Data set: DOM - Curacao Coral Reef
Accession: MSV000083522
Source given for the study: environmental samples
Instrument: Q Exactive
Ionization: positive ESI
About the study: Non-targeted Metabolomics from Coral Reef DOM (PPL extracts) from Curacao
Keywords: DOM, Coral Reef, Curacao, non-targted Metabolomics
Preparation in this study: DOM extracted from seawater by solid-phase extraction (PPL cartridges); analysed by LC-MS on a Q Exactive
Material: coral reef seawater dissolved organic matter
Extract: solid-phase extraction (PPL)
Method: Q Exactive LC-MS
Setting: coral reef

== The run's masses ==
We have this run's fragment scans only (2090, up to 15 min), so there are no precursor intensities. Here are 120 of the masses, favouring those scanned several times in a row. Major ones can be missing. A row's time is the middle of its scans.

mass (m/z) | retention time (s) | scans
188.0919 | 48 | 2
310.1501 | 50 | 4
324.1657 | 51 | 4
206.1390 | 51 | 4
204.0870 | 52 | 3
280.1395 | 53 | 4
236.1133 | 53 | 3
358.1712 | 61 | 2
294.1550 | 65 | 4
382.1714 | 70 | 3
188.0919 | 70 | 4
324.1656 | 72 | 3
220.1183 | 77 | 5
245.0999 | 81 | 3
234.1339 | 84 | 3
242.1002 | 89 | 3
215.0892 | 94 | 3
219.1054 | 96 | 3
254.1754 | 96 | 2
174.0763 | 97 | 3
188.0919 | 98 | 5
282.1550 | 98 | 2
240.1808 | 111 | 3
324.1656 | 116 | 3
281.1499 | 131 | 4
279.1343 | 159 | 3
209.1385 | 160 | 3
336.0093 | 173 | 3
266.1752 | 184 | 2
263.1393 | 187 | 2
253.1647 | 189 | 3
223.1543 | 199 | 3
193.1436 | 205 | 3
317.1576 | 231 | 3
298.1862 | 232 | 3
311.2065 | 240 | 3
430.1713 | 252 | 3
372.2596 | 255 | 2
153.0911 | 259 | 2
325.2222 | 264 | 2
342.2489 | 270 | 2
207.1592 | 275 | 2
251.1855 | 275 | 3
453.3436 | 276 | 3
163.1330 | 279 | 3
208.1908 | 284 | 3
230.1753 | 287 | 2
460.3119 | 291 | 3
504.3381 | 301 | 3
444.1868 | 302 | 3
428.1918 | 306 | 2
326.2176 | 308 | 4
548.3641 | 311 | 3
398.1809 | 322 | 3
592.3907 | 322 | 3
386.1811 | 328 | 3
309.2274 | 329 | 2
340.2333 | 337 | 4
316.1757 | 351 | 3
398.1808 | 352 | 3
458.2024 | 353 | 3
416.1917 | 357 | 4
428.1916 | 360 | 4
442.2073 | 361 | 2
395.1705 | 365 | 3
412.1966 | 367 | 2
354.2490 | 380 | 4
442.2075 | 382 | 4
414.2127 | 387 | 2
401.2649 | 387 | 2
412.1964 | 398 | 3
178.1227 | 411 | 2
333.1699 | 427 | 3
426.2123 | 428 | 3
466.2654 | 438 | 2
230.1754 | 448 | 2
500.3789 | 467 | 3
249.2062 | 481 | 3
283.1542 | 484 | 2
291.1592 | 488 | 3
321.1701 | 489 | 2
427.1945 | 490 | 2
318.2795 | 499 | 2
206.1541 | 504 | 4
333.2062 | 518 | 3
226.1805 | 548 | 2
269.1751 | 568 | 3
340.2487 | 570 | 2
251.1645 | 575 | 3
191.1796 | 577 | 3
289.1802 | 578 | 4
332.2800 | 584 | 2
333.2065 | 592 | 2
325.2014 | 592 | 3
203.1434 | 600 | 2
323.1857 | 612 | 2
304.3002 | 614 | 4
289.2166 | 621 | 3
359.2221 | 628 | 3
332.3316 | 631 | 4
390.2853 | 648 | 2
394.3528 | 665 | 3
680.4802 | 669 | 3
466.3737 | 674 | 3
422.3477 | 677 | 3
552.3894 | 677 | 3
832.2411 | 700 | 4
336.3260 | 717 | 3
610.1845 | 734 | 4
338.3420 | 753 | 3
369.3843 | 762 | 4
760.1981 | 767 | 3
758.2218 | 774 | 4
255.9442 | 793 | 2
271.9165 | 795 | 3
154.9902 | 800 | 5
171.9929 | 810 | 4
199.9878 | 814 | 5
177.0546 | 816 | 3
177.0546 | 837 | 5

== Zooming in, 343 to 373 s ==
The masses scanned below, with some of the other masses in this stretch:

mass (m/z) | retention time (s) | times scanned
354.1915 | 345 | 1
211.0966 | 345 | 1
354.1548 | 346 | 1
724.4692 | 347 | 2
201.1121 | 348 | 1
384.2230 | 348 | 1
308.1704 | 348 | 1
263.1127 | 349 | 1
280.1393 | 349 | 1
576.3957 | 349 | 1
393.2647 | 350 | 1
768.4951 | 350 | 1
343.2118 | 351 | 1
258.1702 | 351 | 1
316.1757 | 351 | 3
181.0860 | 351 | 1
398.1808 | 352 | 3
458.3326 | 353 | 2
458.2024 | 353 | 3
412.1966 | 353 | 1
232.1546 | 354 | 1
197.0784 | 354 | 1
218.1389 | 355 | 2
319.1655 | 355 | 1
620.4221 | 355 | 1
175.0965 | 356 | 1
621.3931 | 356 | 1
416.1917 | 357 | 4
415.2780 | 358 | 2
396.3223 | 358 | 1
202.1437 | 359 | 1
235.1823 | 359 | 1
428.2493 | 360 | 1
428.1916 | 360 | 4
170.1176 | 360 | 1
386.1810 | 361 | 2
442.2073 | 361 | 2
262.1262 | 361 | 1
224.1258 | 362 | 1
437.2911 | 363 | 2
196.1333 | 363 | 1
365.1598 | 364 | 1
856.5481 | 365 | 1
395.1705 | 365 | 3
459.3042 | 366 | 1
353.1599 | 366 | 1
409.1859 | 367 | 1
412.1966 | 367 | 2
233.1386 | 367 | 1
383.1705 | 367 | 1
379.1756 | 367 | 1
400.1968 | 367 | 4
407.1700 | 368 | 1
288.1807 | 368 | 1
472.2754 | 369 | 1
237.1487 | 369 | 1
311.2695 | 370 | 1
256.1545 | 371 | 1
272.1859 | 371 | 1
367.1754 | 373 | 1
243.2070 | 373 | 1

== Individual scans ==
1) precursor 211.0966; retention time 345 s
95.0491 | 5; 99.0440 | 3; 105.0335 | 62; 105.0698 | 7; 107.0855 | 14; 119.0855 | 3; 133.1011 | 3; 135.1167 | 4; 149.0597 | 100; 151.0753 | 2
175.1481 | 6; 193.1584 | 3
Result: Composition C11H15O4+; not identified further. Estimated probability 1.00. Likely class: Benzene and substituted derivatives. Possibly formed in the source.
Peak formulas, by exact mass:
  149.0597 C9H9O2+ (loss of C2H6O2)
  107.0855 C8H11+
  105.0698 C8H9+
  105.0335 C7H5O+
  95.0491 C6H7O+

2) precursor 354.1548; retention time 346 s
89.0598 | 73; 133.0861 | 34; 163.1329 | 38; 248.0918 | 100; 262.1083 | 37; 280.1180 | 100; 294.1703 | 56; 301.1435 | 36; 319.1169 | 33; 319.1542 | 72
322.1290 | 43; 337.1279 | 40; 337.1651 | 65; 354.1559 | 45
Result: Composition C17H24NO7+; not identified further. Estimated probability 0.95.
Peak formulas, by exact mass:
  354.1559 C17H24NO7+ (precursor)
  337.1279 C17H21O7+ (loss of NH3)
  322.1290 C16H20NO6+ (loss of CH4O)
  319.1169 C17H19O6+ (loss of H2O + NH3)
  280.1180 C14H18NO5+ (loss of C3H6O2)
  262.1083 C14H16NO4+ (loss of C3H8O3)
  248.0918 C13H14NO4+
  163.1329 C8H19O3+
  133.0861 C6H13O3+
  89.0598 C4H9O2+

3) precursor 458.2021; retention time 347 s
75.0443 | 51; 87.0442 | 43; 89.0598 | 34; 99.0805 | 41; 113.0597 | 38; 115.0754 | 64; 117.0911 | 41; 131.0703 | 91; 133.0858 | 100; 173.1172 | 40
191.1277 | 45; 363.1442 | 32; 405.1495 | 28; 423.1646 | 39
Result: Ion C21H32NO10+, likely [M+NH4]+ of C21H28O10; structure open. Estimated probability 0.96.
Peak formulas, by exact mass:
  423.1646 C21H27O9+ (loss of H2O + NH3)
  363.1442 C19H23O7+
  191.1277 C9H19O4+
  173.1172 C9H17O3+
  133.0858 C6H13O3+
  131.0703 C6H11O3+
  117.0911 C6H13O2+
  115.0754 C6H11O2+
  113.0597 C6H9O2+
  99.0805 C6H11O+
  89.0598 C4H9O2+
  87.0442 C4H7O2+
  75.0443 C3H7O2+

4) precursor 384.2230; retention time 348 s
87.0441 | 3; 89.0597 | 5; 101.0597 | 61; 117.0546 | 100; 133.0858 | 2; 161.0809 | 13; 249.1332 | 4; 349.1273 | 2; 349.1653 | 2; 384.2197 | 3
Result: Ion C16H34NO9+, likely [M+NH4]+ of C16H30O9; structure open. Estimated probability 0.93.
Peak formulas, by exact mass:
  384.2197 C16H34NO9+ (precursor)
  161.0809 C7H13O4+
  117.0546 C5H9O3+
  101.0597 C5H9O2+
  89.0597 C4H9O2+
Ranked candidates for C16H30O9 [M+NH4]+:
  CCOC(=O)CCOCCOCCOCCOCCOCC(=O)OC (0.10)
  COC(=O)COCCOCCOCCOCCOCCOCC(C)=O (in silico) (0.05)
  something else (0.85)

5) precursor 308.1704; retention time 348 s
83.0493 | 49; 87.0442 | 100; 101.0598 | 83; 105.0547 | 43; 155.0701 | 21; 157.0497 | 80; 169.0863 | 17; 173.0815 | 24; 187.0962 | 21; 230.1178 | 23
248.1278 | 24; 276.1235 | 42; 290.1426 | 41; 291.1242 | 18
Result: Ion C13H26NO7+, likely [M+NH4]+ of C13H22O7; structure open. Estimated probability 0.97.
Peak formulas, by exact mass:
  187.0962 C9H15O4+
  173.0815 C8H13O4+
  169.0863 C9H13O3+
  157.0497 C7H9O4+
  155.0701 C8H11O3+
  105.0547 C4H9O3+
  101.0598 C5H9O2+
  87.0442 C4H7O2+
  83.0493 C5H7O+

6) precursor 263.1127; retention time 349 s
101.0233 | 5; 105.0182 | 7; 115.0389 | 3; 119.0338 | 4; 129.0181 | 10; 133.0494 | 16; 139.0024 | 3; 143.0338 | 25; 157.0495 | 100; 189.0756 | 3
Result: Ion C11H19O7+, likely [M+H]+ of C11H18O7; structure open. Estimated probability 1.00. Likely class: Carboxylic acids and derivatives.
Peak formulas, by exact mass:
  157.0495 C7H9O4+
  143.0338 C6H7O4+
  133.0494 C5H9O4+
  129.0181 C5H5O4+
  105.0182 C3H5O4+
  101.0233 C4H5O3+

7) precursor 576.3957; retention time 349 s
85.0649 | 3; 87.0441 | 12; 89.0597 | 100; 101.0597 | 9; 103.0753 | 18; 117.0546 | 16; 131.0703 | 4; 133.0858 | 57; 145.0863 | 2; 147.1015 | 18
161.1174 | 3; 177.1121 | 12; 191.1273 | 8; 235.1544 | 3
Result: Ion C26H58NO12+, likely [M+NH4]+ of C26H54O12; structure open. Estimated probability 0.95. Likely class: Organooxygen compounds.
Peak formulas, by exact mass:
  191.1273 C9H19O4+
  177.1121 C8H17O4+
  147.1015 C7H15O3+
  133.0858 C6H13O3+
  117.0546 C5H9O3+
  103.0753 C5H11O2+
  101.0597 C5H9O2+
  89.0597 C4H9O2+
  87.0441 C4H7O2+
Ranked candidates for C26H54O12 [M+NH4]+:
  COCCOCCOCCOCCOCCOCCOCCOCCOCCOCCOCCOC(C)C (0.21)
  CCCOCCOCCOCCOCCOCCOCCOCCOCCOCCOCCOCCOC (0.09)
  CCCOCCOCCOCCOCC(COCCOCCOCCOC)OCCOCCOCCOC (0.04)
  something else (0.66)

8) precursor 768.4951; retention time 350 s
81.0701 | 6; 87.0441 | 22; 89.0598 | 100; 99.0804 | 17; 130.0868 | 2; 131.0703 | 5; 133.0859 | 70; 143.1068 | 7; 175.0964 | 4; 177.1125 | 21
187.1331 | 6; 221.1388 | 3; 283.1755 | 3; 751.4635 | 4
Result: Ion C34H74NO17+, likely [M+NH4]+ of C34H70O17; structure open. Estimated probability 0.92. Likely class: Organooxygen compounds.
Peak formulas, by exact mass:
  187.1331 C10H19O3+
  177.1125 C8H17O4+
  143.1068 C8H15O2+
  133.0859 C6H13O3+
  131.0703 C6H11O3+
  99.0804 C6H11O+
  89.0598 C4H9O2+
  87.0441 C4H7O2+
  81.0701 C6H9+
Ranked candidates for C34H70O17 [M+NH4]+:
  CCC(CO)(COCCOCCOCCOCCOCCOCCOCCO)COCCOCCOCCOCCOCCOCCOCCO (in silico) (0.07)
  CCC(COCCOCCOCCOCCO)(COCCOCCOCCOCCOCCO)COCCOCCOCCOCCOCCO (in silico) (0.04)
  something else (0.89)

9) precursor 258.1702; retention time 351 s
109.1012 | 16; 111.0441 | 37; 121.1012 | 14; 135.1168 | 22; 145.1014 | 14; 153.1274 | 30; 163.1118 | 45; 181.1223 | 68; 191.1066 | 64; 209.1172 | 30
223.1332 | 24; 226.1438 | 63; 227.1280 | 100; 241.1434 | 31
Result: Composition C13H24NO4+; not identified further. Estimated probability 1.00.
Peak formulas, by exact mass:
  241.1434 C13H21O4+ (loss of NH3)
  227.1280 C12H19O4+ (loss of CH5N)
  226.1438 C12H20NO3+ (loss of CH4O)
  223.1332 C13H19O3+ (loss of H2O + NH3)
  209.1172 C12H17O3+
  191.1066 C12H15O2+
  181.1223 C11H17O2+ (loss of C2H7NO2)
  163.1118 C11H15O+
  153.1274 C10H17O+
  145.1014 C11H13+
  135.1168 C10H15+
  121.1012 C9H13+
  111.0441 C6H7O2+
  109.1012 C8H13+

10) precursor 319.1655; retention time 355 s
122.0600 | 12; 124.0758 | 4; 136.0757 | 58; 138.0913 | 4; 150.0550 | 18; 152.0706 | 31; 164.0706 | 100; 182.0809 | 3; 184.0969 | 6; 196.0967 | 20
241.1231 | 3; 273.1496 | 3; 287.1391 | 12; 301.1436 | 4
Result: Ion C17H23N2O4+, likely [M+H]+ of C17H22N2O4; structure open. Estimated probability 0.92.
Peak formulas, by exact mass:
  287.1391 C16H19N2O3+ (loss of CH4O)
  196.0967 C10H14NO3+
  184.0969 C9H14NO3+
  164.0706 C9H10NO2+
  152.0706 C8H10NO2+
  150.0550 C8H8NO2+
  136.0757 C8H10NO+
  124.0758 C7H10NO+
  122.0600 C7H8NO+

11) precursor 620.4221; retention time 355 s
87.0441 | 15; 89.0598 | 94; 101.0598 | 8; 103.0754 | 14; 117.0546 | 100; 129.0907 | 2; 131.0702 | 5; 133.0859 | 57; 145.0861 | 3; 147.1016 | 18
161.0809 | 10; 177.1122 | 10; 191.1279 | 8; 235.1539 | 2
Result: Ion C28H62NO13+, likely [M+NH4]+ of C28H58O13; structure open. Estimated probability 0.92. Likely class: Organooxygen compounds.
Peak formulas, by exact mass:
  191.1279 C9H19O4+
  177.1122 C8H17O4+
  161.0809 C7H13O4+
  147.1016 C7H15O3+
  133.0859 C6H13O3+
  131.0702 C6H11O3+
  117.0546 C5H9O3+
  103.0754 C5H11O2+
  101.0598 C5H9O2+
  89.0598 C4H9O2+
  87.0441 C4H7O2+

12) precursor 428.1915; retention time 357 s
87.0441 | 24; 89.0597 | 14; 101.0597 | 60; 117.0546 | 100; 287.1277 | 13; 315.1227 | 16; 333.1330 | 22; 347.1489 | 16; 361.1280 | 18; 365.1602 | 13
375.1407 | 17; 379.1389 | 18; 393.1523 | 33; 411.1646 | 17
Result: Ion C20H30NO9+, likely [M+NH4]+ of C20H26O9; structure open. Estimated probability 0.95.
Peak formulas, by exact mass:
  411.1646 C20H27O9+ (loss of NH3)
  379.1389 C19H23O8+
  365.1602 C19H25O7+ (loss of CH5NO2)
  361.1280 C19H21O7+
  347.1489 C19H23O6+
  333.1330 C18H21O6+
  315.1227 C18H19O5+
  287.1277 C17H19O4+
  117.0546 C5H9O3+
  101.0597 C5H9O2+
  89.0597 C4H9O2+
  87.0441 C4H7O2+

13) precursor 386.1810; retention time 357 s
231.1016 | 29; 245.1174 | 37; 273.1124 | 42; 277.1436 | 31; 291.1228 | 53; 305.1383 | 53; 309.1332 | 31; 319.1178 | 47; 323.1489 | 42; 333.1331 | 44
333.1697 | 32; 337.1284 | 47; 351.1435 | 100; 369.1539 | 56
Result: Ion C18H28NO8+, likely [M+NH4]+ of C18H24O8; structure open. Estimated probability 0.99.
Peak formulas, by exact mass:
  369.1539 C18H25O8+ (loss of NH3)
  351.1435 C18H23O7+ (loss of H2O + NH3)
  337.1284 C17H21O7+
  333.1331 C18H21O6+ (loss of 2 H2O + NH3)
  323.1489 C17H23O6+ (loss of CH5NO2)
  319.1178 C17H19O6+
  309.1332 C16H21O6+ (loss of C2H7NO2)
  305.1383 C17H21O5+
  291.1228 C16H19O5+
  277.1436 C16H21O4+
  273.1124 C16H17O4+
  245.1174 C15H17O3+

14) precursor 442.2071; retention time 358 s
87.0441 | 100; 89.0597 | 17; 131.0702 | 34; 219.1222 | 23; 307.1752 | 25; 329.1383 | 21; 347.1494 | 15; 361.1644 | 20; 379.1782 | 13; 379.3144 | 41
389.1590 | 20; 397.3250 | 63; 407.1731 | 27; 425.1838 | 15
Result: Composition C21H32NO9+; not identified further. Estimated probability 0.99.
Peak formulas, by exact mass:
  389.1590 C21H25O7+ (loss of 2 H2O + NH3)
  361.1644 C20H25O6+
  347.1494 C19H23O6+
  329.1383 C19H21O5+
  307.1752 C14H27O7+
  219.1222 C10H19O5+
  131.0702 C6H11O3+
  89.0597 C4H9O2+
  87.0441 C4H7O2+

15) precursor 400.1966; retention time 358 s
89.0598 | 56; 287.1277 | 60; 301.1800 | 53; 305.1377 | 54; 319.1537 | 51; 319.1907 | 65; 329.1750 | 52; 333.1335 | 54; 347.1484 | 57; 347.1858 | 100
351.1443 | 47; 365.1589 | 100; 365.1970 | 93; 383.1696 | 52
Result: Ion C19H30NO8+, likely [M+NH4]+ of C19H26O8; structure open. Estimated probability 0.96.
Peak formulas, by exact mass:
  383.1696 C19H27O8+ (loss of NH3)
  365.1589 C19H25O7+ (loss of H2O + NH3)
  351.1443 C18H23O7+
  347.1484 C19H23O6+ (loss of 2 H2O + NH3)
  333.1335 C18H21O6+
  319.1537 C18H23O5+
  305.1377 C17H21O5+
  287.1277 C17H19O4+
  89.0598 C4H9O2+

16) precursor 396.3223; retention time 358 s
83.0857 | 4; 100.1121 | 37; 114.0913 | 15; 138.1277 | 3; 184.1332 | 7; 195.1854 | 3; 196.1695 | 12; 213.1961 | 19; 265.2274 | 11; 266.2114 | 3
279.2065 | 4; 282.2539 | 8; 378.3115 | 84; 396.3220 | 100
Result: Ion C22H42N3O3+, likely [M+H]+ of C22H41N3O3; structure open. Estimated probability 0.86.
Peak formulas, by exact mass:
  396.3220 C22H42N3O3+ (precursor)
  378.3115 C22H40N3O2+ (loss of H2O)
  282.2539 C16H32N3O+
  279.2065 C16H27N2O2+
  265.2274 C16H29N2O+
  213.1961 C12H25N2O+
  196.1695 C12H22NO+
  184.1332 C10H18NO2+
  114.0913 C6H12NO+
  100.1121 C6H14N+
  83.0857 C6H11+

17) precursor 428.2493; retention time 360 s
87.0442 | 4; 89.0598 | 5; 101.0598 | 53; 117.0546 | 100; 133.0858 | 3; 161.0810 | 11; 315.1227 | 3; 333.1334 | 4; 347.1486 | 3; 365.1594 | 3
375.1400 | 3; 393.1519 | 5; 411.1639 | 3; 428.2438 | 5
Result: Ion C18H38NO10+, likely [M+NH4]+ of C18H34O10; structure open. Estimated probability 0.90.
Peak formulas, by exact mass:
  161.0810 C7H13O4+
  117.0546 C5H9O3+
  101.0598 C5H9O2+
  89.0598 C4H9O2+
  87.0442 C4H7O2+
Ranked candidates for C18H34O10 [M+NH4]+:
  COC(=O)COCCOCCOCCOCCOCCOCCOCC(C)=O (in silico) (0.07)
  CCOC(=O)CCOCCOCCOCCOCCOCCOCC(=O)OC (0.06)
  something else (0.87)

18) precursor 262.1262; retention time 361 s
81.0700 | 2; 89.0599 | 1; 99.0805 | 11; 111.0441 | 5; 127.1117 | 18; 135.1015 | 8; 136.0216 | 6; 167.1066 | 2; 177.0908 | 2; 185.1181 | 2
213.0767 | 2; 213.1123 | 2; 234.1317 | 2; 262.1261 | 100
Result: Best ion formula, uncertain: C15H20NOS+. Estimated probability 0.66.
Peak formulas, by exact mass:
  262.1261 C15H20NOS+ (precursor)
  234.1317 C14H20NS+ (loss of CO)
  136.0216 C7H6NS+
  127.1117 C8H15O+
  99.0805 C6H11O+
  81.0700 C6H9+

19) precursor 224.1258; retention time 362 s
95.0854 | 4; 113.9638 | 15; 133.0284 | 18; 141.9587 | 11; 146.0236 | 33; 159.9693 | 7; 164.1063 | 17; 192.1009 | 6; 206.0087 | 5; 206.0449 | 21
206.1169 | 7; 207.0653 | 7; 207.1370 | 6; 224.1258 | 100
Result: Composition C10H19NNaO3+; not identified further. This ion alone may not settle the call.

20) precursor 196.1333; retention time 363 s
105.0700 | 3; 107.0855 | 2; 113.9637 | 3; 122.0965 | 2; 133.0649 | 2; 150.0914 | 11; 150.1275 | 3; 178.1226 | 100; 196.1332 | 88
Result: Composition C11H18NO2+; not identified further. Estimated probability 1.00.
Peak formulas, by exact mass:
  196.1332 C11H18NO2+ (precursor)
  178.1226 C11H16NO+ (loss of H2O)
  150.0914 C9H12NO+ (loss of C2H6O)

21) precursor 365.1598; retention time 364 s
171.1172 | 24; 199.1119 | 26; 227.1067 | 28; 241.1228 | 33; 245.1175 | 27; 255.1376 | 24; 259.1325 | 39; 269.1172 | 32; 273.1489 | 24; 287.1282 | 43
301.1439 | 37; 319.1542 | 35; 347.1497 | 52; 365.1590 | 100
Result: Composition C19H25O7+; not identified further. Estimated probability 1.00.
Peak formulas, by exact mass:
  365.1590 C19H25O7+ (precursor)
  347.1497 C19H23O6+ (loss of H2O)
  319.1542 C18H23O5+ (loss of CH2O2)
  301.1439 C18H21O4+ (loss of CH2O2 + H2O)
  287.1282 C17H19O4+ (loss of C2H6O3)
  273.1489 C17H21O3+ (loss of C2H4O4)
  269.1172 C17H17O3+
  259.1325 C16H19O3+
  255.1376 C17H19O2+
  245.1175 C15H17O3+
  241.1228 C16H17O2+
  227.1067 C15H15O2+
  199.1119 C14H15O+
  171.1172 C13H15+

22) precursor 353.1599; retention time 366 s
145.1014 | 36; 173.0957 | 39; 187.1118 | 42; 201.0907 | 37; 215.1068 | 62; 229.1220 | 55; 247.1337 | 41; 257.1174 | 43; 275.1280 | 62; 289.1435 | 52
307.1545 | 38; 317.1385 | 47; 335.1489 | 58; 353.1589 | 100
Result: Composition C18H25O7+; not identified further. Estimated probability 1.00.
Peak formulas, by exact mass:
  353.1589 C18H25O7+ (precursor)
  335.1489 C18H23O6+ (loss of H2O)
  317.1385 C18H21O5+ (loss of 2 H2O)
  307.1545 C17H23O5+ (loss of CH2O2)
  289.1435 C17H21O4+ (loss of CH2O2 + H2O)
  275.1280 C16H19O4+ (loss of C2H6O3)
  257.1174 C16H17O3+
  247.1337 C15H19O3+
  229.1220 C15H17O2+
  215.1068 C14H15O2+
  201.0907 C13H13O2+
  187.1118 C13H15O+
  173.0957 C12H13O+
  145.1014 C11H13+

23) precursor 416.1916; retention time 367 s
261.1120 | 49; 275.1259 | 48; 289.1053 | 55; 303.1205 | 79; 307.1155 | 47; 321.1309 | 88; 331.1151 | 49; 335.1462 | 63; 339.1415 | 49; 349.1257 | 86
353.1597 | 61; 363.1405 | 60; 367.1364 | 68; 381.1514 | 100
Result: Composition C19H30NO9+; not identified further. This scan alone may not settle the call.

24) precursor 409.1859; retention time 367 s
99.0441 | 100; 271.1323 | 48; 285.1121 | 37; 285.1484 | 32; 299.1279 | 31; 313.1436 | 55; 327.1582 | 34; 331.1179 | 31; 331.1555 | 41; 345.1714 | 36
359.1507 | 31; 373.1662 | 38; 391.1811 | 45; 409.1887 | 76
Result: Ion C21H29O8+, likely [M+H]+ of C21H28O8; structure open. Estimated probability 0.93.
Peak formulas, by exact mass:
  409.1887 C21H29O8+ (precursor)
  331.1179 C18H19O6+
  327.1582 C20H23O4+
  313.1436 C19H21O4+
  299.1279 C18H19O4+
  285.1484 C18H21O3+
  271.1323 C17H19O3+
  99.0441 C5H7O2+

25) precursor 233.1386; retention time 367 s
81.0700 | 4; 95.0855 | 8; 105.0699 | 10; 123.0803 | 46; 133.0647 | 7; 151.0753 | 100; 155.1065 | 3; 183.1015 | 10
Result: Ion C11H21O5+, likely [M+H]+ of C11H20O5; structure open. Estimated probability 0.98.
Peak formulas, by exact mass:
  183.1015 C10H15O3+
  151.0753 C9H11O2+
  133.0647 C9H9O+
  123.0803 C8H11O+
  105.0699 C8H9+
  95.0855 C7H11+

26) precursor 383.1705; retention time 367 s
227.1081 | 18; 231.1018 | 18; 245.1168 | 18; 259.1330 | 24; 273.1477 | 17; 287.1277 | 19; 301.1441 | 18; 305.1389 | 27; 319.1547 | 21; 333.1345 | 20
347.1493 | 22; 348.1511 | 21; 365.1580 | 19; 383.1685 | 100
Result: Composition C19H27O8+; not identified further. Estimated probability 1.00.
Peak formulas, by exact mass:
  383.1685 C19H27O8+ (precursor)
  347.1493 C19H23O6+ (loss of 2 H2O)
  333.1345 C18H21O6+
  319.1547 C18H23O5+ (loss of CH2O2 + H2O)
  305.1389 C17H21O5+ (loss of C2H6O3)
  301.1441 C18H21O4+
  287.1277 C17H19O4+
  273.1477 C17H21O3+
  259.1330 C16H19O3+
  245.1168 C15H17O3+
  231.1018 C14H15O3+

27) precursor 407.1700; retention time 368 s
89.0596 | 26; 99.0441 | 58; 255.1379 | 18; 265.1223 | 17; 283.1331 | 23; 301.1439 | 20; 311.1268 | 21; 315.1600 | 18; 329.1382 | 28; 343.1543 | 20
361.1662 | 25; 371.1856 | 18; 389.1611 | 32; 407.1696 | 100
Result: Composition C21H27O8+; not identified further. Estimated probability 0.95.
Peak formulas, by exact mass:
  407.1696 C21H27O8+ (precursor)
  343.1543 C20H23O5+ (loss of CH2O2 + H2O)
  329.1382 C19H21O5+ (loss of C2H6O3)
  315.1600 C19H23O4+ (loss of C2H4O4)
  311.1268 C19H19O4+
  301.1439 C18H21O4+
  283.1331 C18H19O3+
  265.1223 C18H17O2+
  255.1379 C17H19O2+
  99.0441 C5H7O2+
  89.0596 C4H9O2+

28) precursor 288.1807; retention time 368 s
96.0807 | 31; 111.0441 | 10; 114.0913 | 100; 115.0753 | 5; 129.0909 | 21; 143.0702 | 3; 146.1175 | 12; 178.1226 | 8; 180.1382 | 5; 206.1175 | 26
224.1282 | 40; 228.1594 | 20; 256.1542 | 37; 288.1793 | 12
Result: Ion C14H26NO5+, likely [M+H]+ of C14H25NO5; structure open. Estimated probability 1.00.
Peak formulas, by exact mass:
  288.1793 C14H26NO5+ (precursor)
  256.1542 C13H22NO4+ (loss of CH4O)
  228.1594 C12H22NO3+ (loss of C2H4O2)
  224.1282 C12H18NO3+
  206.1175 C12H16NO2+
  180.1382 C11H18NO+
  178.1226 C11H16NO+
  146.1175 C7H16NO2+
  129.0909 C7H13O2+
  115.0753 C6H11O2+
  114.0913 C6H12NO+
  111.0441 C6H7O2+
  96.0807 C6H10N+
Ranked candidates for C14H25NO5 [M+H]+:
  COC(=O)CCCCCNC(=O)CCCCCC(=O)O (in silico) (0.10)
  COC(=O)CCCCCNC(=O)CCCCC(=O)OC (in silico) (0.05)
  something else (0.85)

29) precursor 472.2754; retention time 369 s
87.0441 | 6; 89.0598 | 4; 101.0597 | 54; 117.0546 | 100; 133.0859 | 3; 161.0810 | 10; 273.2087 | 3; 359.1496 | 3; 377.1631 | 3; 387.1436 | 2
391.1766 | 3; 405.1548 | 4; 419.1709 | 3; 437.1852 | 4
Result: Ion C20H42NO11+, likely [M+NH4]+ of C20H38O11; structure open. Estimated probability 0.98.
Peak formulas, by exact mass:
  161.0810 C7H13O4+
  117.0546 C5H9O3+
  101.0597 C5H9O2+
  89.0598 C4H9O2+
  87.0441 C4H7O2+

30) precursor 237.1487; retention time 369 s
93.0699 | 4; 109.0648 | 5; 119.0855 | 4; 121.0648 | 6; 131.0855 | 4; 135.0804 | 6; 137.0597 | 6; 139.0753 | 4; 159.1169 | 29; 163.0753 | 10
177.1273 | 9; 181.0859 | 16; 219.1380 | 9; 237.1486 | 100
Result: Composition C14H21O3+; not identified further. Estimated probability 1.00.
Peak formulas, by exact mass:
  237.1486 C14H21O3+ (precursor)
  219.1380 C14H19O2+ (loss of H2O)
  181.0859 C10H13O3+ (loss of C4H8)
  177.1273 C12H17O+ (loss of C2H4O2)
  163.0753 C10H11O2+ (loss of C4H10O)
  159.1169 C12H15+ (loss of C2H6O3)
  139.0753 C8H11O2+ (loss of C6H10O)
  137.0597 C8H9O2+
  135.0804 C9H11O+
  131.0855 C10H11+
  121.0648 C8H9O+
  119.0855 C9H11+
  109.0648 C7H9O+
  93.0699 C7H9+

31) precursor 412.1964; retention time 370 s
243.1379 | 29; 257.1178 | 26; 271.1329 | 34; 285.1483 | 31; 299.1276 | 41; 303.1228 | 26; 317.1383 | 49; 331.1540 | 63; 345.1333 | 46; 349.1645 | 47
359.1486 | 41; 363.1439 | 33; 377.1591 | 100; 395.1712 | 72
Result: Ion C20H30NO8+, likely [M+NH4]+ of C20H26O8; structure open. Estimated probability 0.95.
Peak formulas, by exact mass:
  395.1712 C20H27O8+ (loss of NH3)
  377.1591 C20H25O7+ (loss of H2O + NH3)
  363.1439 C19H23O7+
  359.1486 C20H23O6+ (loss of 2 H2O + NH3)
  349.1645 C19H25O6+ (loss of CH5NO2)
  345.1333 C19H21O6+
  331.1540 C19H23O5+
  317.1383 C18H21O5+
  303.1228 C17H19O5+
  299.1276 C18H19O4+
  285.1483 C18H21O3+
  271.1329 C17H19O3+
  243.1379 C16H19O2+

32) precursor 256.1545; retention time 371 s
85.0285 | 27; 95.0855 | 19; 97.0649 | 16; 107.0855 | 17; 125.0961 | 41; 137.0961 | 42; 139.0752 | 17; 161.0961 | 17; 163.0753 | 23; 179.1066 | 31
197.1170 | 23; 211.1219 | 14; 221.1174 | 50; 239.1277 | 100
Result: Composition C13H22NO4+; not identified further. Estimated probability 1.00.
Peak formulas, by exact mass:
  239.1277 C13H19O4+ (loss of NH3)
  221.1174 C13H17O3+ (loss of H2O + NH3)
  197.1170 C11H17O3+ (loss of C2H5NO)
  179.1066 C11H15O2+ (loss of C2H7NO2)
  163.0753 C10H11O2+
  161.0961 C11H13O+
  139.0752 C8H11O2+
  137.0961 C9H13O+
  125.0961 C8H13O+
  107.0855 C8H11+
  97.0649 C6H9O+
  95.0855 C7H11+
  85.0285 C4H5O2+

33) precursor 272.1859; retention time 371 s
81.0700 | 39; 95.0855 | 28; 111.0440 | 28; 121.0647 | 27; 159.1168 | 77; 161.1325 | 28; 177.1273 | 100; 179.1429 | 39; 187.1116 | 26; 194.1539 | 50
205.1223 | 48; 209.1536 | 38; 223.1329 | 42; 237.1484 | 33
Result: Composition C14H26NO4+; not identified further. Estimated probability 1.00.
Peak formulas, by exact mass:
  237.1484 C14H21O3+ (loss of H2O + NH3)
  223.1329 C13H19O3+
  209.1536 C13H21O2+ (loss of CH5NO2)
  205.1223 C13H17O2+
  194.1539 C12H20NO+ (loss of C2H6O3)
  187.1116 C13H15O+
  179.1429 C12H19O+ (loss of C2H7NO3)
  177.1273 C12H17O+
  161.1325 C12H17+
  159.1168 C12H15+
  121.0647 C8H9O+
  111.0440 C6H7O2+
  95.0855 C7H11+
  81.0700 C6H9+

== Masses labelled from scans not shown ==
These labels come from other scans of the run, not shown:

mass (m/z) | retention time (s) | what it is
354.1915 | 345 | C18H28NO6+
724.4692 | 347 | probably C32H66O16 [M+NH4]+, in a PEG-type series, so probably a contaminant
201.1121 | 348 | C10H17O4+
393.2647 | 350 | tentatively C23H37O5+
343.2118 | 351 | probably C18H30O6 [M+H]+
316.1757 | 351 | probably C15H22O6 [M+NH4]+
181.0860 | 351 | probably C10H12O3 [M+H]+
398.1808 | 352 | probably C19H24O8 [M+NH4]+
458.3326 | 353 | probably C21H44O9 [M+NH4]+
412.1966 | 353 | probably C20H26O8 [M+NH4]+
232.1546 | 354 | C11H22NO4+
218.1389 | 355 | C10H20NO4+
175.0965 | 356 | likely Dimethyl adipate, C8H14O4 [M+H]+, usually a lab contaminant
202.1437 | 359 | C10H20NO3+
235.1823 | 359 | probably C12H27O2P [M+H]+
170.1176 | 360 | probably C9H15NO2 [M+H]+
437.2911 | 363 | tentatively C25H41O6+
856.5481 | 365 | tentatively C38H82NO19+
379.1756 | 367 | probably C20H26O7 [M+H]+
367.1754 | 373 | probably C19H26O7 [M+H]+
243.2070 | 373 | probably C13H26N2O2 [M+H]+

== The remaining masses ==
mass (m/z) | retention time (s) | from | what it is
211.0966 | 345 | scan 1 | C11H15O4+
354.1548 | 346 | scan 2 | C17H24NO7+
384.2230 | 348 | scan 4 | probably C16H30O9 [M+NH4]+, in a PEG-type series, so probably a contaminant
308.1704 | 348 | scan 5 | probably C13H22O7 [M+NH4]+
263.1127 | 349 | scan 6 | probably C11H18O7 [M+H]+
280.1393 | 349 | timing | probably [M+NH4]+ of the molecule that gives 263.1127 (C11H18O7)
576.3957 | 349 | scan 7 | probably C26H54O12 [M+NH4]+, in a PEG-type series, so probably a contaminant
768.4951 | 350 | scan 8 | probably C34H70O17 [M+NH4]+, in a PEG-type series, so probably a contaminant
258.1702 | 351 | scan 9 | C13H24NO4+
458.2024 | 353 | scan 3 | probably C21H28O10 [M+NH4]+
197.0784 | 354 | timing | probably [M+Na]+ of the molecule that gives 175.0965 (likely Dimethyl adipate), usually a lab contaminant
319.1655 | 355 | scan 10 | probably C17H22N2O4 [M+H]+
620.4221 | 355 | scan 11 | probably C28H58O13 [M+NH4]+, in a PEG-type series, so probably a contaminant
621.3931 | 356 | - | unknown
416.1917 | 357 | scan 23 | probably C19H30NO9+
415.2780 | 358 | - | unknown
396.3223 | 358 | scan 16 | probably C22H41N3O3 [M+H]+
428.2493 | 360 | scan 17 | probably C18H34O10 [M+NH4]+, in a PEG-type series, so probably a contaminant
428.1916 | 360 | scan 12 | probably C20H26O9 [M+NH4]+
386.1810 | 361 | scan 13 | probably C18H24O8 [M+NH4]+
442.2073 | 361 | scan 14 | C21H32NO9+
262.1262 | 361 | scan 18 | tentatively C15H20NOS+
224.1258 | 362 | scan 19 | probably C10H19NNaO3+
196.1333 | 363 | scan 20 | C11H18NO2+
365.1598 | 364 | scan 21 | C19H25O7+
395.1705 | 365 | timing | probably [M+H]+ of the molecule that gives 412.1966 (C20H26O8)
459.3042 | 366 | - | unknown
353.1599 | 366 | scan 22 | C18H25O7+
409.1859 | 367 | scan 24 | probably C21H28O8 [M+H]+
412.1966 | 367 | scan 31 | probably C20H26O8 [M+NH4]+
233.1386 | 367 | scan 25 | probably C11H20O5 [M+H]+
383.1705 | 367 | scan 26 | C19H27O8+
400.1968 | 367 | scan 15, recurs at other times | probably C19H26O8 [M+NH4]+ (perhaps background, or a peak's tail)
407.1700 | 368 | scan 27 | C21H27O8+
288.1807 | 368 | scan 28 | probably C14H25NO5 [M+H]+
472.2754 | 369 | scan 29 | probably C20H38O11 [M+NH4]+, in a PEG-type series, so probably a contaminant
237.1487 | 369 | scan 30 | C14H21O3+
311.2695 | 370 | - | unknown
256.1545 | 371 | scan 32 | C13H22NO4+
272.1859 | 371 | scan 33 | C14H26NO4+

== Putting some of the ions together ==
- At 349 s, 2 masses probably come from one molecule, C11H18O7: 263.1127 [M+H]+ and 280.1393 [M+NH4]+.
- At 356 s, 2 masses probably come from one molecule, likely Dimethyl adipate (C8H14O4), usually a lab contaminant: 175.0965 [M+H]+ and 197.0784 [M+Na]+.
- At 367 s, 2 masses probably come from one molecule, C20H26O8: 412.1966 [M+NH4]+ and 395.1705 [M+H]+.